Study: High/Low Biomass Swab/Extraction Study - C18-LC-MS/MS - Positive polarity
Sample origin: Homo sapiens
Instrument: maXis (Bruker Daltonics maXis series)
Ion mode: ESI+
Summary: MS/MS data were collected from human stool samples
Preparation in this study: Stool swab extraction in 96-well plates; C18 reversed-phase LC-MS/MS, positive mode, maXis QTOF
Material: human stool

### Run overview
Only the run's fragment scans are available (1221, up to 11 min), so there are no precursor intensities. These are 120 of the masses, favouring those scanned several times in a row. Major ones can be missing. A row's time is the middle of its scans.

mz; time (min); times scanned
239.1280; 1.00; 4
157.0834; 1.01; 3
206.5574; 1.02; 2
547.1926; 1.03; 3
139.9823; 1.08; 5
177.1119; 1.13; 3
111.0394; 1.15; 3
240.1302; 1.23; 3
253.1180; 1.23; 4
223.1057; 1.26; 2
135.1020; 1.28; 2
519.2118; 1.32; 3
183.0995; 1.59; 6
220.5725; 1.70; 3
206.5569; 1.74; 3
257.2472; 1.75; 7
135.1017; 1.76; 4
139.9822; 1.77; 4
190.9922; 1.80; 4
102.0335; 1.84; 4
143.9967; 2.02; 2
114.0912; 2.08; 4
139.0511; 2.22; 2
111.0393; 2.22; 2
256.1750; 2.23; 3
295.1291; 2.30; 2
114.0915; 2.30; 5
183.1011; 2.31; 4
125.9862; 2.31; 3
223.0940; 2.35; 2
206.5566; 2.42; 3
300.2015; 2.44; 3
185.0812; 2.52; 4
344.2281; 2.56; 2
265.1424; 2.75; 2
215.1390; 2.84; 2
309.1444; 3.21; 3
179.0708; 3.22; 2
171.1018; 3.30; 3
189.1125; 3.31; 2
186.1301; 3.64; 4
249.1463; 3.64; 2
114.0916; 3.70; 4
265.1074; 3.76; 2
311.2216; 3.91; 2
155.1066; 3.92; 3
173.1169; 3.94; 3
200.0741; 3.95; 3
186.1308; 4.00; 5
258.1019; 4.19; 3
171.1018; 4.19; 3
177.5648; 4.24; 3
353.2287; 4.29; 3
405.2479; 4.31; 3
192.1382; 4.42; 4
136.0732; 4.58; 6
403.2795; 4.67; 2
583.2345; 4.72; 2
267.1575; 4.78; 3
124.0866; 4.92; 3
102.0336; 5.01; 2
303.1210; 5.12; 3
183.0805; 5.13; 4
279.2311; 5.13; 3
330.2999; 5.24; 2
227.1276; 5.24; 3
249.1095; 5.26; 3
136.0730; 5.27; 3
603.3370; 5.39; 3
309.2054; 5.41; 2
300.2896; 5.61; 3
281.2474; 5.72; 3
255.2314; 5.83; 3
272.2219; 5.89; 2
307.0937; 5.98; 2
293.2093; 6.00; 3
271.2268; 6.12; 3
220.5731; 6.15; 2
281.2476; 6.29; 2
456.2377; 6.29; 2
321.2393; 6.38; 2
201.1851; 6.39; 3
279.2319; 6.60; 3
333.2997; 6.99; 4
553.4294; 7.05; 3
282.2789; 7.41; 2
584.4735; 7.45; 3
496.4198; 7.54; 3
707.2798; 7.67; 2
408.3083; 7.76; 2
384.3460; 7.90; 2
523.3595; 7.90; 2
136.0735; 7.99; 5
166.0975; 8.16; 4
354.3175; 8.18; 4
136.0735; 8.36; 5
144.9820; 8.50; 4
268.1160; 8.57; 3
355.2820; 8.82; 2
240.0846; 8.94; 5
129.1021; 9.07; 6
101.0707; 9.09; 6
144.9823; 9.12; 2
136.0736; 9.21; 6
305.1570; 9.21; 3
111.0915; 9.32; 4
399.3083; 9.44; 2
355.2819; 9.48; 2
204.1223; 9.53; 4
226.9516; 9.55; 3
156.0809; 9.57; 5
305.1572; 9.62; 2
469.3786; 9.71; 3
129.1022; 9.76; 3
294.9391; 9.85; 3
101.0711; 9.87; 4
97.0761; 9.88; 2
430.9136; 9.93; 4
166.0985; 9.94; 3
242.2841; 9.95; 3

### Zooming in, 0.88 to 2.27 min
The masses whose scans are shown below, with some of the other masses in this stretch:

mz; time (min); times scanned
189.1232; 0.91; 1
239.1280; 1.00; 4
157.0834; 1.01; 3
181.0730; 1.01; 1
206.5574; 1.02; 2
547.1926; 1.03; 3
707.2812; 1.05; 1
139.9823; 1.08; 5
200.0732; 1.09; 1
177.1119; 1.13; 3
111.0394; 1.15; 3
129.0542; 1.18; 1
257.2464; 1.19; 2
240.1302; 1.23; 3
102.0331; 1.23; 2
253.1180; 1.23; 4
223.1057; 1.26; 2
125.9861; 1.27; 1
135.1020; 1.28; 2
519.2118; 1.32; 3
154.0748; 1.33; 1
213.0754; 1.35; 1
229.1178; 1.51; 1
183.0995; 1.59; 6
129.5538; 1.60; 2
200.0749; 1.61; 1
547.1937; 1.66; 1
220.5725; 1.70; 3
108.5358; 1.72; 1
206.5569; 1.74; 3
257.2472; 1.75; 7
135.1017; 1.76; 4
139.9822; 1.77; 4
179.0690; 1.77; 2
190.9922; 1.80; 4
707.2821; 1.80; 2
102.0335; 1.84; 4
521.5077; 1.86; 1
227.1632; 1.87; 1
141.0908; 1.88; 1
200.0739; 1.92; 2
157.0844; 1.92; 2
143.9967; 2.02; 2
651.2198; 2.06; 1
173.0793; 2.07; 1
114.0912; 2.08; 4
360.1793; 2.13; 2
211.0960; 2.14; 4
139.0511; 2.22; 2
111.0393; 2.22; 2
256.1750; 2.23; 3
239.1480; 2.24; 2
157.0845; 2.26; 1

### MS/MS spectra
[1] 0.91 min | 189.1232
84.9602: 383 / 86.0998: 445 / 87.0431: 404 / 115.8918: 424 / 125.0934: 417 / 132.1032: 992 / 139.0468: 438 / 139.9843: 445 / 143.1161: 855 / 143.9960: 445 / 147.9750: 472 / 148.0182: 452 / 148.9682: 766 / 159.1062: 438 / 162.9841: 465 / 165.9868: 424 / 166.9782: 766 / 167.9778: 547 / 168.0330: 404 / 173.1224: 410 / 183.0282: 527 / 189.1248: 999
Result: Best ion formula, uncertain: C8H17N2O3+. Some main peaks are unassigned, so the spectrum may be mixed.

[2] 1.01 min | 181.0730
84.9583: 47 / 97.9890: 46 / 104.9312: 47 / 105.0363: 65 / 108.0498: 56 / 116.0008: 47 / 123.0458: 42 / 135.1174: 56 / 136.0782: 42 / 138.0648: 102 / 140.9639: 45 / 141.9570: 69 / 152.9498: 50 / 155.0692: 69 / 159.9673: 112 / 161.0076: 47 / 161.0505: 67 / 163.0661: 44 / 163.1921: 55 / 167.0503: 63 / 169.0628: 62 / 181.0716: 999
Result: Best ion formula, uncertain: C7H9N4O2+.

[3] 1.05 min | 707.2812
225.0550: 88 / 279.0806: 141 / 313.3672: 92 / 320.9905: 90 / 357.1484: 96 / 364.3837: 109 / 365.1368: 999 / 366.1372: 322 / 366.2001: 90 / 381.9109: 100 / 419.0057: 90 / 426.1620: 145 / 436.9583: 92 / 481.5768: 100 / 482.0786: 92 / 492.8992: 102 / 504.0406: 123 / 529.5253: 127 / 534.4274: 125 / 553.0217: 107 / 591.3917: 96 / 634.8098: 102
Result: Best ion formula, uncertain: C40H44NaO10+. Another ion of the same compound would help confirm this.
Peak formulas, by exact mass: m/z 225.0550 C14H9O3+

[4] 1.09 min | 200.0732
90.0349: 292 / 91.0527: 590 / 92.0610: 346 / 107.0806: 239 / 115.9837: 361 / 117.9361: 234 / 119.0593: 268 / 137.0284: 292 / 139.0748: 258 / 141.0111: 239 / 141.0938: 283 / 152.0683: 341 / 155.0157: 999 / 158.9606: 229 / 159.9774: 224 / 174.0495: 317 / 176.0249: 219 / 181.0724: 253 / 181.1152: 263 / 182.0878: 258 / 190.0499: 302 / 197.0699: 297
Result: Precursor loses C2H7N to 155.0157, CH4S to 152.0683. Low-mass fragments fit 107.0806 C3H11N2O2+, 90.0349 C6H4N+.

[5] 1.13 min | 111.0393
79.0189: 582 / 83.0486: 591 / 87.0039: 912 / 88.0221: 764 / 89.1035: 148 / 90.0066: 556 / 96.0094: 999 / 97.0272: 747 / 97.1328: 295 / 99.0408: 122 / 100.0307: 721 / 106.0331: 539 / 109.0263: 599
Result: Not annotated.

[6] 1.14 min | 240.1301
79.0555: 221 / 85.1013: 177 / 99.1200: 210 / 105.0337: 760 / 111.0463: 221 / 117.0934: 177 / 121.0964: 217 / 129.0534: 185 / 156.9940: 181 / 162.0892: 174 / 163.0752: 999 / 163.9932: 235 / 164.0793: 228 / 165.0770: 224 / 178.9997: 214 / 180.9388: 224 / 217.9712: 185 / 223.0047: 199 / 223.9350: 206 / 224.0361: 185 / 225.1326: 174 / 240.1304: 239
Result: Best ion formula, uncertain: C13H19O4+. What was isolated is the M+1 isotope of that ion.

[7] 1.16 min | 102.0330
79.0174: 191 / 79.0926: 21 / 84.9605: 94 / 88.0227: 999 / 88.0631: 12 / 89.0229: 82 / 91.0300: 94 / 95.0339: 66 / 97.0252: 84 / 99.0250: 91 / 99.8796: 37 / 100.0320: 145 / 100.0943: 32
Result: Unknown.

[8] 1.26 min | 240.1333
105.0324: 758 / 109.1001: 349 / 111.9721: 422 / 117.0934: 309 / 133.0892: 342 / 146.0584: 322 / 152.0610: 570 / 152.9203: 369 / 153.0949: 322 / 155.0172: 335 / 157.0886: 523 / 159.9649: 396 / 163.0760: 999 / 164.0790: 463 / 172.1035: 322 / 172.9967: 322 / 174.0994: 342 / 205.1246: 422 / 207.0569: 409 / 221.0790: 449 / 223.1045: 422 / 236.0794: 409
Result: Best ion formula, uncertain: C13H19O4+. What was isolated is the M+1 isotope of that ion.

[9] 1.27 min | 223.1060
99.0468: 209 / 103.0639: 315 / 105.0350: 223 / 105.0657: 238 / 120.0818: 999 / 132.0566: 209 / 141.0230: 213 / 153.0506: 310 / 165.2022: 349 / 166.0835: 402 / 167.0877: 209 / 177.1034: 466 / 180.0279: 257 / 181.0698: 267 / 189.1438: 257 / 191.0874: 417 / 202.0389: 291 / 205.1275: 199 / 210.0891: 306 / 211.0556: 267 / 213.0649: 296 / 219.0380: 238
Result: Best ion formula, uncertain: C11H15N2O3+. A better scan would help confirm this. Some main peaks are unassigned, so the spectrum may be mixed.

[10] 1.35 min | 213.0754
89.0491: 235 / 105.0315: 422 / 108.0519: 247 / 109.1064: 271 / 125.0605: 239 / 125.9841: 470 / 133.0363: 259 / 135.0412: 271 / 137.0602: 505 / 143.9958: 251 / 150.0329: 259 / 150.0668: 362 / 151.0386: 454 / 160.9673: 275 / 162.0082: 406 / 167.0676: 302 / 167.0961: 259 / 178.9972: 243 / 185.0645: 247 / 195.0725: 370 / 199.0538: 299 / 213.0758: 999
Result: Best ion formula, uncertain: C10H13O5+. Some main peaks are unassigned, so the spectrum may be mixed.

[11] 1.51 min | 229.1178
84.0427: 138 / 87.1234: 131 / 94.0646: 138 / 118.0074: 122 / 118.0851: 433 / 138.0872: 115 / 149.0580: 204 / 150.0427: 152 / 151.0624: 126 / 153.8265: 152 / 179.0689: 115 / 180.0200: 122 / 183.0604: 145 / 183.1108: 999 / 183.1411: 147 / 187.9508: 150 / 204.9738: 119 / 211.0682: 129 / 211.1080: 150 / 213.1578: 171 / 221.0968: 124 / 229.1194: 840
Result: The ion is C10H17N2O4+. A better scan would help confirm this.

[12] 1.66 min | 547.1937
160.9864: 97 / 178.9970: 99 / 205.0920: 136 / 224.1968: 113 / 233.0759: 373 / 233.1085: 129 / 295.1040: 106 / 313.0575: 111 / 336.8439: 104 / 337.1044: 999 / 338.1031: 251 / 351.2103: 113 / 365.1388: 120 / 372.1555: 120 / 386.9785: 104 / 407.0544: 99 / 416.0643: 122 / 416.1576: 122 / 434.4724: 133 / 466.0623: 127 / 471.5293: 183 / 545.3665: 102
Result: Candidate ion formulas, none certain: C26H31N2O11+ 0.08.

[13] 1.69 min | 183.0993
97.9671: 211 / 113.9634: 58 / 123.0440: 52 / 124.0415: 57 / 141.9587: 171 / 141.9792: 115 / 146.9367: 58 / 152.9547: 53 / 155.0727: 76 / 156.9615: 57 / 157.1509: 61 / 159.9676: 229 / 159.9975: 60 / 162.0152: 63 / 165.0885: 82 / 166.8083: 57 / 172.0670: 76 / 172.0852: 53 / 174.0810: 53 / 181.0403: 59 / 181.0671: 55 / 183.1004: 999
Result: Best ion formula, uncertain: C6H11N6O+. This spectrum alone may not be enough to confirm it.

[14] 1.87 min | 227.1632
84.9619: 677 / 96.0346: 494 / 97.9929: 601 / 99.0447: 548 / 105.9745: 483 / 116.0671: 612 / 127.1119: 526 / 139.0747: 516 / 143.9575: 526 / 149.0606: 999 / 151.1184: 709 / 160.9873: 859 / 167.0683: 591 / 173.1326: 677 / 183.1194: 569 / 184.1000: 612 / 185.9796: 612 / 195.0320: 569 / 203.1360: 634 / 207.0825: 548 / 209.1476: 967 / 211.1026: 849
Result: Best ion formula, uncertain: C13H23O3+. A better scan would help confirm this. Some main peaks are unassigned, so the spectrum may be mixed.

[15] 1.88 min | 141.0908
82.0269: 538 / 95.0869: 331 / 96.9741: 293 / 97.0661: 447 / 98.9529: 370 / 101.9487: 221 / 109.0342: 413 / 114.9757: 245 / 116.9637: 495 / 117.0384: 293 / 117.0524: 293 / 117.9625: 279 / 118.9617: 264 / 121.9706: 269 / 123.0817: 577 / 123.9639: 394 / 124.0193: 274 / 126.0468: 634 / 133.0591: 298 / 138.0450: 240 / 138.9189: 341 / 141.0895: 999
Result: Low-mass fragments fit 123.0817 C8H11O+, 97.0661 C6H9O+, 95.0869 C7H11+.

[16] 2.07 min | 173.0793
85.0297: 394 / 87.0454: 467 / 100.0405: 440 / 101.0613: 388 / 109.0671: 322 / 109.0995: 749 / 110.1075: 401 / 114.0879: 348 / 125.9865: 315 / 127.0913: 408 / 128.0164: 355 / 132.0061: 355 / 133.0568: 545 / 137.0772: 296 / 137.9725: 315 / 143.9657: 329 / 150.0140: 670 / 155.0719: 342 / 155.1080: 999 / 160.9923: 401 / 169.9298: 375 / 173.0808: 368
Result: Low-mass fragments fit 101.0613 C5H9O2+, 100.0405 C4H6NO2+.

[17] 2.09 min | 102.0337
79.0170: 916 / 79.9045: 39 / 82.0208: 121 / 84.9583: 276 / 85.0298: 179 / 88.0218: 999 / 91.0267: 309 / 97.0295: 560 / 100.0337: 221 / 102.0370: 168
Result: Low-mass fragments fit 85.0298 C4H5O2+.

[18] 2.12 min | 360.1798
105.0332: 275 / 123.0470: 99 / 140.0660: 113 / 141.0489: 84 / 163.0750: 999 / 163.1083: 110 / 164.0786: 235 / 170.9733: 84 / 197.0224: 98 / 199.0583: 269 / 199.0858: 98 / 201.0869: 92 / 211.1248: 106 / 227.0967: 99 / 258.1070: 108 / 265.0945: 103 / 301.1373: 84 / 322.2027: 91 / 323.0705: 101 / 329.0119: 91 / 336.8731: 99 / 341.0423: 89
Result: Best ion formula, uncertain: C20H26NO5+. A better scan would help confirm this.
Peak formulas, by exact mass: m/z 105.0332 C7H5O+; m/z 163.0750 C10H11O2+

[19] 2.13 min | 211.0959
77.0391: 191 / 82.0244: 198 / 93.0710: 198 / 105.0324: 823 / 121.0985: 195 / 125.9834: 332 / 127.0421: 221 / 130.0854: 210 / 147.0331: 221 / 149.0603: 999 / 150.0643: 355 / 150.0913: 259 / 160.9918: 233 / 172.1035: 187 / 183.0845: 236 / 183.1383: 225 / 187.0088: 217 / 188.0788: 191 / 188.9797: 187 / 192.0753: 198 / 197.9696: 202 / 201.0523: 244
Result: Best ion formula, uncertain: C11H15O4+. A better scan would help confirm this. Some main peaks are unassigned, so the spectrum may be mixed.

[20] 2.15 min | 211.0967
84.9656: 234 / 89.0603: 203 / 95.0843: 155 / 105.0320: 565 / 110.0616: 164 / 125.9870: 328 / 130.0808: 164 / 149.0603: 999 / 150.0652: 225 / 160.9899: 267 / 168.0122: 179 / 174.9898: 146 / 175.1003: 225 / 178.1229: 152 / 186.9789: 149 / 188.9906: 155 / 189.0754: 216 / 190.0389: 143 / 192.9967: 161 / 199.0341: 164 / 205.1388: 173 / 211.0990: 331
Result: Best ion formula, uncertain: C11H15O4+. Some main peaks are unassigned, so the spectrum may be mixed.

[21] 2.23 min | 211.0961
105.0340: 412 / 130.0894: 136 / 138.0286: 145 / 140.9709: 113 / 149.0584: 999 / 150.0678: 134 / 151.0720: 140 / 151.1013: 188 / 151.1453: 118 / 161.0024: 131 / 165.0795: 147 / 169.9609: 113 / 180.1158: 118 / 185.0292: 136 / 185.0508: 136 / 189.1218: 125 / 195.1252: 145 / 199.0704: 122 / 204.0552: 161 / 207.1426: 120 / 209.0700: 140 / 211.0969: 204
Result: Best ion formula, uncertain: C11H15O4+. Some main peaks are unassigned, so the spectrum may be mixed.

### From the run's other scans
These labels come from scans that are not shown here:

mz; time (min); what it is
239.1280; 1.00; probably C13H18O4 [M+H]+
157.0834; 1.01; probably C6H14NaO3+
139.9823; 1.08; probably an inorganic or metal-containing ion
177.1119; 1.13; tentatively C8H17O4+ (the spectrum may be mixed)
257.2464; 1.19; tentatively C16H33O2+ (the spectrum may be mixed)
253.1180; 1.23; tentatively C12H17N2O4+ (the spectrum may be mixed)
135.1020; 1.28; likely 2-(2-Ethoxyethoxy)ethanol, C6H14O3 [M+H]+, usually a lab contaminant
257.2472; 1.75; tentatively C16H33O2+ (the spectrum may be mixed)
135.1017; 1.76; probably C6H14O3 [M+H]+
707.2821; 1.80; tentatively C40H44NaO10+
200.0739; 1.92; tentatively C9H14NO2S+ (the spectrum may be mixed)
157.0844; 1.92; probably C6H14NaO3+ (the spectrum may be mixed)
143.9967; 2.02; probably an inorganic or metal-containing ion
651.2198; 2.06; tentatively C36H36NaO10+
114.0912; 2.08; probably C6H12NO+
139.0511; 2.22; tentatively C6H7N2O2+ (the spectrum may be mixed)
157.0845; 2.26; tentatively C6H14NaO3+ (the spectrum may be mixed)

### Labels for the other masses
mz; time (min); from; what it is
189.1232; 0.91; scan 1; tentatively C8H17N2O3+ (the spectrum may be mixed)
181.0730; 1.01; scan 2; tentatively C7H9N4O2+
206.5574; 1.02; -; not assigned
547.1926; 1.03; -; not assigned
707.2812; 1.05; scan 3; tentatively C40H44NaO10+
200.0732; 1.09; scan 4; not assigned
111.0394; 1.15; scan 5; not assigned
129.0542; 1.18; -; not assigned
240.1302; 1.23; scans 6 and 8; perhaps an isotope peak of C13H19O4+
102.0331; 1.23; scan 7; not assigned
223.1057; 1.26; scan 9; tentatively C11H15N2O3+ (the spectrum may be mixed)
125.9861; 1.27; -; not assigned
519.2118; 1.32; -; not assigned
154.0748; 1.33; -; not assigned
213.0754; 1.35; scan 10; tentatively C10H13O5+ (the spectrum may be mixed)
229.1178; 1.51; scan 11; probably C10H17N2O4+
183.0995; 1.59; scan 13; tentatively C6H11N6O+
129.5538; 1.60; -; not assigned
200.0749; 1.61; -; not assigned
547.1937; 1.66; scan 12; not assigned
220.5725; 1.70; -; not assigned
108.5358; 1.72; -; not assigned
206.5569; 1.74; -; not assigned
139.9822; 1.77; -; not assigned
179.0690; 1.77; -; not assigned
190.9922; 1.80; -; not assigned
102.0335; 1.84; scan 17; not assigned
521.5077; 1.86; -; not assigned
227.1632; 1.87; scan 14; tentatively C13H23O3+ (the spectrum may be mixed)
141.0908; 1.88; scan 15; not assigned
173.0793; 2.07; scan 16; not assigned
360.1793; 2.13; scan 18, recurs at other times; tentatively C20H26NO5+ (perhaps background, or a peak's tail)
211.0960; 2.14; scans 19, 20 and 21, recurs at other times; tentatively C11H15O4+ (the spectrum may be mixed) (perhaps background, or a peak's tail)
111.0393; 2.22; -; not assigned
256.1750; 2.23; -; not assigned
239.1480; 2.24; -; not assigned